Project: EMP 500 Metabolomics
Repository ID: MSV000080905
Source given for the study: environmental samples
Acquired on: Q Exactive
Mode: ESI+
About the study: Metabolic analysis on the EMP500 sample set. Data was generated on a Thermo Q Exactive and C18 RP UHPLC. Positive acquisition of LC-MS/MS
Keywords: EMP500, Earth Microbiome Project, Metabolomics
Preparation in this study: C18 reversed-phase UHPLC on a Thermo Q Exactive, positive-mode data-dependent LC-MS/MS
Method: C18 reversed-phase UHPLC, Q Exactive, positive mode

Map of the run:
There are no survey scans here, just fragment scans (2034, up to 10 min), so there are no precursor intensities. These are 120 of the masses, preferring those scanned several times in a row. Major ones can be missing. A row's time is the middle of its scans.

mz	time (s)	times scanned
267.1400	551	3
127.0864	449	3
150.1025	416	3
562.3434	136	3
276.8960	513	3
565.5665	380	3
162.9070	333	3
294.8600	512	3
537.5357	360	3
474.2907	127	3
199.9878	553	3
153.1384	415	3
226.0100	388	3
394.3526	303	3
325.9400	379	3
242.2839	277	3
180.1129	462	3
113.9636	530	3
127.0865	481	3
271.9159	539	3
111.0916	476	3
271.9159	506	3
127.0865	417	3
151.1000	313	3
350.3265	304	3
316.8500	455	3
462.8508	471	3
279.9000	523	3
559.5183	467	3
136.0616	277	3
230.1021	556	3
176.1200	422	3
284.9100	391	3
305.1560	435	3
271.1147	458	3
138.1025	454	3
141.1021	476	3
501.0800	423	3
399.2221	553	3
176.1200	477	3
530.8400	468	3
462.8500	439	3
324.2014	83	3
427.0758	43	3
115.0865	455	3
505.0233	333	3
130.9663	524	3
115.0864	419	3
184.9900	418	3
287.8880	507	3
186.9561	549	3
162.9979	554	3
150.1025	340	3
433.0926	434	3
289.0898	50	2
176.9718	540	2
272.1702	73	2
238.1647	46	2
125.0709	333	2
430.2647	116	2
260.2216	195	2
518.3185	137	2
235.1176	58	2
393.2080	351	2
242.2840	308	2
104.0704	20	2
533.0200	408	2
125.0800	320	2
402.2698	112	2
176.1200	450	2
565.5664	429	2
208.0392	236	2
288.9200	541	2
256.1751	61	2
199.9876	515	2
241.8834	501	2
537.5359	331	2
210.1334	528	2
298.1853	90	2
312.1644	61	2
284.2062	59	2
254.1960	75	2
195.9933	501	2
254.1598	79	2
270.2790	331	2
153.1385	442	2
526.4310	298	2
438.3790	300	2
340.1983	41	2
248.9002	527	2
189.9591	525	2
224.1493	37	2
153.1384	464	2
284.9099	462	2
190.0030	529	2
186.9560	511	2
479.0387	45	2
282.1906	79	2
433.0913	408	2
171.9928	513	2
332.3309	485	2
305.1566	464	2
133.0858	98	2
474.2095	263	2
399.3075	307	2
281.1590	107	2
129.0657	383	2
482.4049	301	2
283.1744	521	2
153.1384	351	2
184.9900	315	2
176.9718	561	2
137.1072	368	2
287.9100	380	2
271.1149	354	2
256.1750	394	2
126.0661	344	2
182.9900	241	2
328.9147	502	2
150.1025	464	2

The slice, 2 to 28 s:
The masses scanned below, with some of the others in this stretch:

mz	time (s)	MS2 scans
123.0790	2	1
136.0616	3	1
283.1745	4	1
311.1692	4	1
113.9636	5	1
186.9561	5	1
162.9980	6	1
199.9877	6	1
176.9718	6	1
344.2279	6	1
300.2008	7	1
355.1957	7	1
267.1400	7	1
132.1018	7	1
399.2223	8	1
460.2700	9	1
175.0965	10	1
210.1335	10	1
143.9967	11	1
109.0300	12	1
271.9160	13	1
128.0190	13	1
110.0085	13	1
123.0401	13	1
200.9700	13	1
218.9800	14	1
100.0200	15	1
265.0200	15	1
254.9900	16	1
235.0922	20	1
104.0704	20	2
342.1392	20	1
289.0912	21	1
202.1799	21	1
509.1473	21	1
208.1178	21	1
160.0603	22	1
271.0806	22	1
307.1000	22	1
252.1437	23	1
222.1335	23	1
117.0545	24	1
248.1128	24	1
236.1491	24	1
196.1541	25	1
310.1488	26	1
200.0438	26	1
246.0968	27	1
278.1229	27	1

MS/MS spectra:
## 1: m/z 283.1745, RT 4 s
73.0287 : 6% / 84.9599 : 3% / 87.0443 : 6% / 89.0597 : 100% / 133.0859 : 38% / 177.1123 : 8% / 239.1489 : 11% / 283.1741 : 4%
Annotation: [M+H]+ of Hexaethylene glycol (C12H26O7); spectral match. OCCOCCOCCOCCOCCOCCO. Belongs to Organic oxygen compounds > Organooxygen compounds.
Annotated peaks:
- m/z 87.0443 C4H7O2+
- m/z 89.0597 C4H9O2+ from *CCOCCO
- m/z 177.1123 C8H17O4+ from *CCOCCOCCOCCO
- m/z 239.1489 C10H23O6+ (C2H4O lost)
- m/z 283.1741 C12H27O7+ (precursor)

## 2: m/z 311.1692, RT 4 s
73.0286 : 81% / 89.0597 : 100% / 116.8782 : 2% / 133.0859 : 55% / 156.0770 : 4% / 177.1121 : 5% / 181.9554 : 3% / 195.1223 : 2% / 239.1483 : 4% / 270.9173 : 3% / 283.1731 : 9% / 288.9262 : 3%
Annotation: C13H27O8+; most likely C13H26O8 as [M+H]+. No structure assigned. Confidence 0.98. Class: Carboxylic acids and derivatives.
Chance of each structure for C13H26O8 [M+H]+:
- O=COCCOCCOCCOCCOCCOCCO: 58%
- O=C(O)CCOCCOCCOCCOCCOCCO: 3%
- not listed: 39%
Annotated peaks:
- m/z 73.0286 C3H5O2+
- m/z 89.0597 C4H9O2+
- m/z 177.1121 C8H17O4+
- m/z 239.1483 C10H23O6+ (C3H4O2 lost)

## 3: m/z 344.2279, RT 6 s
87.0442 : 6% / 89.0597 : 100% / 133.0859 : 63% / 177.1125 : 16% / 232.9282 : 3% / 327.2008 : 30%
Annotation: heptaethylene glycol, OCCOCCOCCOCCOCCOCCOCCO; C14H30O8, [M+NH4]+. No standard was run. Confidence 0.96. Class: Organooxygen compounds.
Chance of each structure for C14H30O8 [M+NH4]+:
- heptaethylene glycol, OCCOCCOCCOCCOCCOCCOCCO: 96%
- not listed: 4%
Annotated peaks:
- m/z 87.0442 C4H7O2+
- m/z 89.0597 C4H9O2+ from *CCOCCO
- m/z 177.1125 C8H17O4+ from *CCOCCOCCOCCO
- m/z 327.2008 C14H31O8+ (NH3 lost)

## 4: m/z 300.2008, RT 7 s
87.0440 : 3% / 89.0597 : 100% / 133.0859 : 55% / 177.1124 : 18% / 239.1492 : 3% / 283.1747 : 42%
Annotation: Hexaethylene glycol, OCCOCCOCCOCCOCCOCCO; C12H26O7, [M+NH4]+. No standard was run. Confidence 0.95. Class: Organooxygen compounds.
Chance of each structure for C12H26O7 [M+NH4]+:
- Hexaethylene glycol, OCCOCCOCCOCCOCCOCCO: 95%
- not listed: 5%
Annotated peaks:
- m/z 89.0597 C4H9O2+ from *CCOCCO
- m/z 283.1747 C12H27O7+ (NH3 lost)

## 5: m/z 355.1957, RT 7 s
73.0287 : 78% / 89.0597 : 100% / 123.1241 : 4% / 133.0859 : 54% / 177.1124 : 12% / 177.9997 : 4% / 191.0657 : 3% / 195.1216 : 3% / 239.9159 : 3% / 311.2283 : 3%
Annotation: C15H31O9+; most likely C15H30O9 as [M+H]+. No structure assigned. Confidence 0.98. Class: Carboxylic acids and derivatives.
Chance of each structure for C15H30O9 [M+H]+:
- O=COCCOCCOCCOCCOCCOCCOCCO (in silico): 22%
- not listed: 78%
Annotated peaks:
- m/z 73.0287 C3H5O2+
- m/z 89.0597 C4H9O2+
- m/z 177.1124 C8H17O4+

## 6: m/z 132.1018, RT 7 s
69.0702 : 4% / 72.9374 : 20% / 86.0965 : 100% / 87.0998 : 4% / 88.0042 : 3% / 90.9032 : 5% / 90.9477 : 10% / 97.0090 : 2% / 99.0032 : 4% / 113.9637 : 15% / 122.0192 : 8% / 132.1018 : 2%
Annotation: C6H14NO2+; most likely C6H13NO2 as [M+H]+. No structure assigned. Confidence 0.99. Class: Carboxylic acids and derivatives.
Chance of each structure for C6H13NO2 [M+H]+:
- Leucine, CC(C)CC(N)C(=O)O: 17%
- Isoleucine, CCC(C)C(N)C(=O)O: 12%
- Norleucine, CCCCC(N)C(=O)O: 5%
- not listed: 66%
Annotated peaks:
- m/z 69.0702 C5H9+ (CH5NO2 lost)
- m/z 86.0965 C5H12N+ (CH2O2 lost)
- m/z 132.1018 C6H14NO2+ (precursor)

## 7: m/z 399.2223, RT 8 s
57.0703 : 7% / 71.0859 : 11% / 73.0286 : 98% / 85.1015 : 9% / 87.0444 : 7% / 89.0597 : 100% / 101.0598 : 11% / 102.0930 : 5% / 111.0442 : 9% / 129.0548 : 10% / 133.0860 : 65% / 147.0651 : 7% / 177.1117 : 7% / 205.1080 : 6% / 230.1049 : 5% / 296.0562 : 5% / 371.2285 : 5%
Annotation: C17H35O10+; most likely C17H34O10 as [M+H]+. No structure assigned. Confidence 0.92.
Chance of each structure for C17H34O10 [M+H]+:
- O=COCCOCCOCCOCCOCCOCCOCCOCCO (in silico): 17%
- O=C(O)CCOCCOCCOCCOCCOCCOCCOCCO: 15%
- not listed: 68%
Annotated peaks:
- m/z 57.0703 C4H9+
- m/z 71.0859 C5H11+
- m/z 73.0286 C3H5O2+
- m/z 85.1015 C6H13+
- m/z 87.0444 C4H7O2+
- m/z 89.0597 C4H9O2+
- m/z 101.0598 C5H9O2+
- m/z 111.0442 C6H7O2+
- m/z 129.0548 C6H9O3+
- m/z 147.0651 C6H11O4+
- m/z 177.1117 C8H17O4+
- m/z 205.1080 C9H17O5+
- m/z 371.2285 C16H35O9+ (CO lost)

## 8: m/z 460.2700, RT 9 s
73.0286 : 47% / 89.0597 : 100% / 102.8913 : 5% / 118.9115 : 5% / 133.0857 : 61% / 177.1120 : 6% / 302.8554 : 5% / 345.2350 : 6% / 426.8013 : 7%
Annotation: Fragments with one fitting formula: 89.0597 C4H9O2+, 73.0286 C3H5O2+. Commonly read as 89.0597 (polyethylene glycol unit), though other structures fit. Candidate ion formulas, none certain: C26H38NO6+ 0.41. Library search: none.

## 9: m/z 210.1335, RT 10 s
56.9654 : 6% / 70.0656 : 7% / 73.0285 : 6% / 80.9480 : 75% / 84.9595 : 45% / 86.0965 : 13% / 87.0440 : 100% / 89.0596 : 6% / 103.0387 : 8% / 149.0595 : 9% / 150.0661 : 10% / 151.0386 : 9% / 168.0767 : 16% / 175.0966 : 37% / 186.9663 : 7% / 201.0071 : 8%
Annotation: C8H20NO5+; most likely C8H16O5 as [M+NH4]+. No structure assigned. Confidence 0.95.
Chance of each structure for C8H16O5 [M+NH4]+:
- 2-[2-[2-(2-hydroxyethoxy)ethoxy]ethoxy]acetaldehyde, O=CCOCCOCCOCCO: 9%
- 2-(2-hydroxyethoxy)ethyl 4-hydroxybutanoate, O=C(CCCO)OCCOCCO: 9%
- not listed: 82%
Annotated peaks:
- m/z 73.0285 C3H5O2+
- m/z 87.0440 C4H7O2+
- m/z 89.0596 C4H9O2+
- m/z 103.0387 C4H7O3+
- m/z 175.0966 C8H15O4+ (H2O + NH3 lost)

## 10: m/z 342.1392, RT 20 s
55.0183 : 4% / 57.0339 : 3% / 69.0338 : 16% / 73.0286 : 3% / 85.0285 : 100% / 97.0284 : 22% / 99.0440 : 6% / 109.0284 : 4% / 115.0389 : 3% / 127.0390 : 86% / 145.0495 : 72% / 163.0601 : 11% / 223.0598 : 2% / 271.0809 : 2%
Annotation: C12H24NO10+; most likely C12H20O10 as [M+NH4]+. No structure assigned. Confidence 1.00.
Chance of each structure for C12H20O10 [M+NH4]+:
- bis-fructose 2',1:2,1'-dianhydride, OCC1OC2(COC3(CO2)OC(CO)C(O)C3O)C(O)C1O: 11%
- OCC1OC(O)C(O)C(O)C1OC1OC2COC(C2O)C1O: 10%
- OCC1OC2OCC3(OCC(O)C(O)C3O)OC2C(O)C1O: 10%
- OCC1OC2OC3C(OC(CO)C(O)C3O)OC2C(O)C1O: 10%
- OCC1OC2OCC3(OC(CO)C(O)C3O)OC2C(O)C1O: 9%
- not listed: 50%
Annotated peaks:
- m/z 55.0183 C3H3O+
- m/z 69.0338 C4H5O+
- m/z 85.0285 C4H5O2+
- m/z 97.0284 C5H5O2+
- m/z 99.0440 C5H7O2+
- m/z 109.0284 C6H5O2+
- m/z 127.0390 C6H7O3+
- m/z 145.0495 C6H9O4+
- m/z 163.0601 C6H11O5+

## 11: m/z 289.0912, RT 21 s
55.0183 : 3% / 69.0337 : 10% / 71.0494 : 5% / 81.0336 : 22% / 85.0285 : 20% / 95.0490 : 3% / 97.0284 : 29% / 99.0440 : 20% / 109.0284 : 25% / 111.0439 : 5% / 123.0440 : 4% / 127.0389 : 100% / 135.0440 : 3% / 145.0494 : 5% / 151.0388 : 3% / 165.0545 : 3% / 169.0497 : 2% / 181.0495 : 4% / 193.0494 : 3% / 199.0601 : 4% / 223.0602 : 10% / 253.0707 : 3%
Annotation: Comes out with scan 10, and the two masses fit one molecule, C12H20O10, as [M+NH4]+ there and [M+H-2H2O]+ here. So this ion is probably C12H17O8+.
Annotated peaks:
- m/z 69.0337 C4H5O+
- m/z 71.0494 C4H7O+
- m/z 81.0336 C5H5O+
- m/z 85.0285 C4H5O2+
- m/z 97.0284 C5H5O2+
- m/z 99.0440 C5H7O2+
- m/z 109.0284 C6H5O2+
- m/z 111.0439 C6H7O2+
- m/z 123.0440 C7H7O2+
- m/z 127.0389 C6H7O3+
- m/z 145.0494 C6H9O4+
- m/z 223.0602 C11H11O5+

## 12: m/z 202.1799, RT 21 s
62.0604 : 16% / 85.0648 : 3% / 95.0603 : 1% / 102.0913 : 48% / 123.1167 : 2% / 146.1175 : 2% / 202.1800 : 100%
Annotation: Neutral formula C11H23NO2 ([M+H]+); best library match 4-Hydroxy-1-(2-hydroxyethyl)-2,2,6,6-tetramethylpiperidine, SMILES CC1(C)CC(O)CC(C)(C)N1CCO.
Annotated peaks:
- m/z 62.0604 C2H8NO+
- m/z 85.0648 C5H9O+
- m/z 102.0913 C5H12NO+
- m/z 123.1167 C9H15+
- m/z 146.1175 C7H16NO2+ (C4H8 lost)
- m/z 202.1800 C11H24NO2+ (precursor)

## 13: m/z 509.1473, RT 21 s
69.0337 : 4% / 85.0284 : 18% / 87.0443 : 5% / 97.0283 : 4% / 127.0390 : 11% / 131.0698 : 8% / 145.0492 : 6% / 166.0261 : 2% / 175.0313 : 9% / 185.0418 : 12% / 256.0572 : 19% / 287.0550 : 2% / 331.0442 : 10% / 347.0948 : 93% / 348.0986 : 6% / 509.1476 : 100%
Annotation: C18H30NaO15+; most likely C18H30O15 as [M+Na]+. No structure assigned. Confidence 0.77.
Annotated peaks:
- m/z 69.0337 C4H5O+
- m/z 85.0284 C4H5O2+
- m/z 87.0443 C4H7O2+
- m/z 97.0283 C5H5O2+
- m/z 127.0390 C6H7O3+
- m/z 131.0698 C6H11O3+
- m/z 145.0492 C6H9O4+
- m/z 185.0418 C6H10NaO5+
- m/z 256.0572 C11H12O7+•
- m/z 347.0948 C12H20NaO10+
- m/z 509.1476 C18H30NaO15+ (precursor)

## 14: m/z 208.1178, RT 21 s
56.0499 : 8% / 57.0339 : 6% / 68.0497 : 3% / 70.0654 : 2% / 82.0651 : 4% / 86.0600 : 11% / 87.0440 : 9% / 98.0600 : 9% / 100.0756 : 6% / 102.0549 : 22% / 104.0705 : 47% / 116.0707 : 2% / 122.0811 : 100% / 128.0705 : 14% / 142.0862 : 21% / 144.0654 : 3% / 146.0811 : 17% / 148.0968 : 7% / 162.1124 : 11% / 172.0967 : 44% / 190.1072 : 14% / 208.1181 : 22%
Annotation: C8H18NO5+; most likely C8H17NO5 as [M+H]+. No structure assigned. Confidence 0.89.
Chance of each structure for C8H17NO5 [M+H]+:
- CC(C)(NCC(O)C(O)CO)C(=O)O: 14%
- CC(O)CC(=O)NC(CO)(CO)CO (in silico): 5%
- not listed: 81%
Annotated peaks:
- m/z 56.0499 C3H6N+
- m/z 57.0339 C3H5O+
- m/z 86.0600 C4H8NO+
- m/z 87.0440 C4H7O2+
- m/z 98.0600 C5H8NO+
- m/z 100.0756 C5H10NO+
- m/z 102.0549 C4H8NO2+
- m/z 104.0705 C4H10NO2+
- m/z 122.0811 C4H12NO3+ (C4H6O2 lost)
- m/z 128.0705 C6H10NO2+
- m/z 142.0862 C7H12NO2+
- m/z 146.0811 C6H12NO3+ (C2H6O2 lost)
- m/z 148.0968 C6H14NO3+ (C2H4O2 lost)
- m/z 162.1124 C7H16NO3+ (CH2O2 lost)
- m/z 172.0967 C8H14NO3+ (2 H2O lost)
- m/z 190.1072 C8H16NO4+ (H2O lost)
- m/z 208.1181 C8H18NO5+ (precursor)

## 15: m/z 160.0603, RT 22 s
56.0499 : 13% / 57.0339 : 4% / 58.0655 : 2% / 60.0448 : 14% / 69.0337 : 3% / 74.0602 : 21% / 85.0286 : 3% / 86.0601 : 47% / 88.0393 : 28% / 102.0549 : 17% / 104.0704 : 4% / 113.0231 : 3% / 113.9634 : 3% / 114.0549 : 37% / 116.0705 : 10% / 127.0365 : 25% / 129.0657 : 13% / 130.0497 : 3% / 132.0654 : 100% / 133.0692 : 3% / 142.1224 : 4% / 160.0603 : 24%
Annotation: Ion formula C6H10NO4+; adduct and structure open. May be an in-source fragment. Confidence 0.98.
Annotated peaks:
- m/z 56.0499 C3H6N+
- m/z 57.0339 C3H5O+
- m/z 60.0448 C2H6NO+
- m/z 74.0602 C3H8NO+ (C3H2O3 lost)
- m/z 86.0601 C4H8NO+ (C2H2O3 lost)
- m/z 88.0393 C3H6NO2+ (C3H4O2 lost)
- m/z 102.0549 C4H8NO2+ (C2H2O2 lost)
- m/z 114.0549 C5H8NO2+ (CH2O2 lost)
- m/z 116.0705 C5H10NO2+ (CO2 lost)
- m/z 132.0654 C5H10NO3+ (CO lost)
- m/z 160.0603 C6H10NO4+ (precursor)

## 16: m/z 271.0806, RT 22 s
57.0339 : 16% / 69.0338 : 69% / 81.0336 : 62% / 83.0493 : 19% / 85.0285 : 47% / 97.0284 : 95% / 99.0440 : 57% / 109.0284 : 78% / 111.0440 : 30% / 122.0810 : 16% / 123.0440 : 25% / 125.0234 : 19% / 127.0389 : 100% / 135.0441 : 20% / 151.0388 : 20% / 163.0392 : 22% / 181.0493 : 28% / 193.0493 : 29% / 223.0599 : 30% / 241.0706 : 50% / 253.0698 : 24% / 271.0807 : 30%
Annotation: Ion formula C12H15O7+; adduct and structure open. Confidence 0.99.
Annotated peaks:
- m/z 57.0339 C3H5O+
- m/z 69.0338 C4H5O+
- m/z 81.0336 C5H5O+
- m/z 83.0493 C5H7O+
- m/z 85.0285 C4H5O2+
- m/z 97.0284 C5H5O2+
- m/z 99.0440 C5H7O2+
- m/z 109.0284 C6H5O2+
- m/z 111.0440 C6H7O2+
- m/z 123.0440 C7H7O2+
- m/z 125.0234 C6H5O3+
- m/z 127.0389 C6H7O3+
- m/z 135.0441 C8H7O2+
- m/z 151.0388 C8H7O3+
- m/z 163.0392 C9H7O3+
- m/z 181.0493 C9H9O4+ (C3H6O3 lost)
- m/z 193.0493 C10H9O4+ (C2H6O3 lost)
- m/z 223.0599 C11H11O5+ (CH4O2 lost)
- m/z 241.0706 C11H13O6+ (CH2O lost)
- m/z 253.0698 C12H13O6+ (H2O lost)
- m/z 271.0807 C12H15O7+ (precursor)

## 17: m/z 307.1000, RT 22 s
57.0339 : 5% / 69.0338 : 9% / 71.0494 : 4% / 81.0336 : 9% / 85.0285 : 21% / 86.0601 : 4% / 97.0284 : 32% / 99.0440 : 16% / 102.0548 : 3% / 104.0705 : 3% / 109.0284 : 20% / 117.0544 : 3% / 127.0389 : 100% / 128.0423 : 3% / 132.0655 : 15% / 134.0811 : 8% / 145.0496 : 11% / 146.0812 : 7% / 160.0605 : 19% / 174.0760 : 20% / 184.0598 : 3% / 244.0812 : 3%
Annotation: Ion formula C12H19O9+; adduct and structure open. Confidence 1.00.
Annotated peaks:
- m/z 57.0339 C3H5O+
- m/z 69.0338 C4H5O+
- m/z 81.0336 C5H5O+
- m/z 85.0285 C4H5O2+
- m/z 97.0284 C5H5O2+
- m/z 99.0440 C5H7O2+
- m/z 109.0284 C6H5O2+
- m/z 127.0389 C6H7O3+
- m/z 145.0496 C6H9O4+

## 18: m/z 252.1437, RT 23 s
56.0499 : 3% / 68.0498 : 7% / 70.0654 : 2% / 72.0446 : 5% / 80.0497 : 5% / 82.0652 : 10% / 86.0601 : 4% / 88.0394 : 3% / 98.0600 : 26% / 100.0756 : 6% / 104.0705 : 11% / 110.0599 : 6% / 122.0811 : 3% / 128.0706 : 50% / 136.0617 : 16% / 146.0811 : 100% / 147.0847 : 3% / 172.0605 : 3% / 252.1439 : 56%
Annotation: Ion formula C10H22NO6+; adduct and structure open. Confidence 0.99.
Annotated peaks:
- m/z 68.0498 C4H6N+
- m/z 72.0446 C3H6NO+
- m/z 80.0497 C5H6N+
- m/z 82.0652 C5H8N+
- m/z 98.0600 C5H8NO+
- m/z 100.0756 C5H10NO+
- m/z 104.0705 C4H10NO2+
- m/z 110.0599 C6H8NO+
- m/z 128.0706 C6H10NO2+
- m/z 146.0811 C6H12NO3+
- m/z 252.1439 C10H22NO6+ (precursor)

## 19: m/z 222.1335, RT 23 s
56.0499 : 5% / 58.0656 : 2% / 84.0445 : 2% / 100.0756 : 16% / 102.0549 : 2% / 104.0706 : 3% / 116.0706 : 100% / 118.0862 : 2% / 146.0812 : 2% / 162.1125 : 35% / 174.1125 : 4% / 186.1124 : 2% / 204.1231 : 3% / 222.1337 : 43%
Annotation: Ion formula probably C9H20NO5+. Confidence 0.90.
Annotated peaks:
- m/z 56.0499 C3H6N+
- m/z 100.0756 C5H10NO+
- m/z 116.0706 C5H10NO2+
- m/z 162.1125 C7H16NO3+ (C2H4O2 lost)
- m/z 174.1125 C8H16NO3+ (CH4O2 lost)
- m/z 222.1337 C9H20NO5+ (precursor)

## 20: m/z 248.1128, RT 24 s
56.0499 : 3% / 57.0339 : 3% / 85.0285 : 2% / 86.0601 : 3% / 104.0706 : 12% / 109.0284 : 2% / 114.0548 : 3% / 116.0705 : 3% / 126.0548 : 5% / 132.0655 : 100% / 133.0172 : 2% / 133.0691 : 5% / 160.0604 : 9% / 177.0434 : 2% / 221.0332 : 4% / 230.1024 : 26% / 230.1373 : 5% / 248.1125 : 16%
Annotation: C10H18NO6+; most likely C10H17NO6 as [M+H]+. No structure assigned. Confidence 0.84.
Annotated peaks:
- m/z 104.0706 C4H10NO2+
- m/z 126.0548 C6H8NO2+
- m/z 132.0655 C5H10NO3+
- m/z 160.0604 C6H10NO4+ (C4H8O2 lost)
- m/z 230.1024 C10H16NO5+ (H2O lost)
- m/z 248.1125 C10H18NO6+ (precursor)

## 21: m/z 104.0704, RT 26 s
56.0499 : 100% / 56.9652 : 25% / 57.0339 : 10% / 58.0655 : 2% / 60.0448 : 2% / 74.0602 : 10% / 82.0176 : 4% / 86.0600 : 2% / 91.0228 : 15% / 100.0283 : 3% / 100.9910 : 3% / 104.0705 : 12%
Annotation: C4H10NO2+; most likely C4H9NO2 as [M+H]+. No structure assigned. Confidence 0.92.
Annotated peaks:
- m/z 56.0499 C3H6N+ (CH4O2 lost)
- m/z 57.0339 C3H5O+ (CH5NO lost)
- m/z 74.0602 C3H8NO+ (CH2O lost)
- m/z 104.0705 C4H10NO2+ (precursor)

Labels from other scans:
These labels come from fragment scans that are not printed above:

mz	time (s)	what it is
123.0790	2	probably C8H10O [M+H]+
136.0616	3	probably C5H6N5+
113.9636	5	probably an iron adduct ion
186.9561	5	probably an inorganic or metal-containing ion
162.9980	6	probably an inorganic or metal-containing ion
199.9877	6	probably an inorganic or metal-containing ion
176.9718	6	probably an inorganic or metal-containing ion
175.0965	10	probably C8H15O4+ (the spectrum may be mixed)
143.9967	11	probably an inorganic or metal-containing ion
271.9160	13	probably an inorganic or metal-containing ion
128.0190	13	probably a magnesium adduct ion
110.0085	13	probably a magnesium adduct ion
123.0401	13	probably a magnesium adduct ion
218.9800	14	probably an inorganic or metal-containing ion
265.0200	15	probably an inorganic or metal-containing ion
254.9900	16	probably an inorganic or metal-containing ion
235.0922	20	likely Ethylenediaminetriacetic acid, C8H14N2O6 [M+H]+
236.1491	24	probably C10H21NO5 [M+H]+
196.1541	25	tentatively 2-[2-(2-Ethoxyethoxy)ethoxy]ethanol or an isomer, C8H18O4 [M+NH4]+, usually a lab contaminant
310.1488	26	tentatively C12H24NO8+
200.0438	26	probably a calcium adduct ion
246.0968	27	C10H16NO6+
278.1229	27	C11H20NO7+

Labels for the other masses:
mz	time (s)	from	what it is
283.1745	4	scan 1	putatively Hexaethylene glycol, C12H26O7 [M+H]+, usually a lab contaminant
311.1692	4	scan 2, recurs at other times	probably C13H26O8 [M+H]+ (perhaps background, or a peak's tail)
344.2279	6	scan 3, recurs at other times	heptaethylene glycol, C14H30O8 [M+NH4]+, usually a lab contaminant (perhaps background, or a peak's tail)
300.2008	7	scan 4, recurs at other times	Hexaethylene glycol, C12H26O7 [M+NH4]+, usually a lab contaminant (perhaps background, or a peak's tail)
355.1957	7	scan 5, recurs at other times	probably C15H30O9 [M+H]+ (perhaps background, or a peak's tail)
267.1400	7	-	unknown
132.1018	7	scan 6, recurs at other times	probably C6H13NO2 [M+H]+ (perhaps background, or a peak's tail)
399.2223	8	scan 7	probably C17H34O10 [M+H]+
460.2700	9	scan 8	unknown
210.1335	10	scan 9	probably C8H16O5 [M+NH4]+
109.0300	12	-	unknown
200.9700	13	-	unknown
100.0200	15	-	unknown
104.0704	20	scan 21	probably C4H9NO2 [M+H]+
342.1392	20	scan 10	probably C12H20O10 [M+NH4]+
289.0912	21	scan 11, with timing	probably [M+H-2H2O]+ of the molecule that gives 342.1392 (C12H20O10)
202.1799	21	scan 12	putatively 4-Hydroxy-1-(2-hydroxyethyl)-2,2,6,6-tetramethylpiperidine, C11H23NO2 [M+H]+, usually a lab contaminant
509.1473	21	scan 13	probably C18H30O15 [M+Na]+
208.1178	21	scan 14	probably C8H17NO5 [M+H]+
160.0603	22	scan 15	C6H10NO4+
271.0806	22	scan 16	C12H15O7+
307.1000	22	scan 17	C12H19O9+
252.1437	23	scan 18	C10H22NO6+
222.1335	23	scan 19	tentatively C9H20NO5+
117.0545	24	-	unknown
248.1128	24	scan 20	probably C10H17NO6 [M+H]+

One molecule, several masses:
- At 20 s, 2 masses probably come from one molecule, C12H20O10: 342.1392 [M+NH4]+ and 289.0912 [M+H-2H2O]+.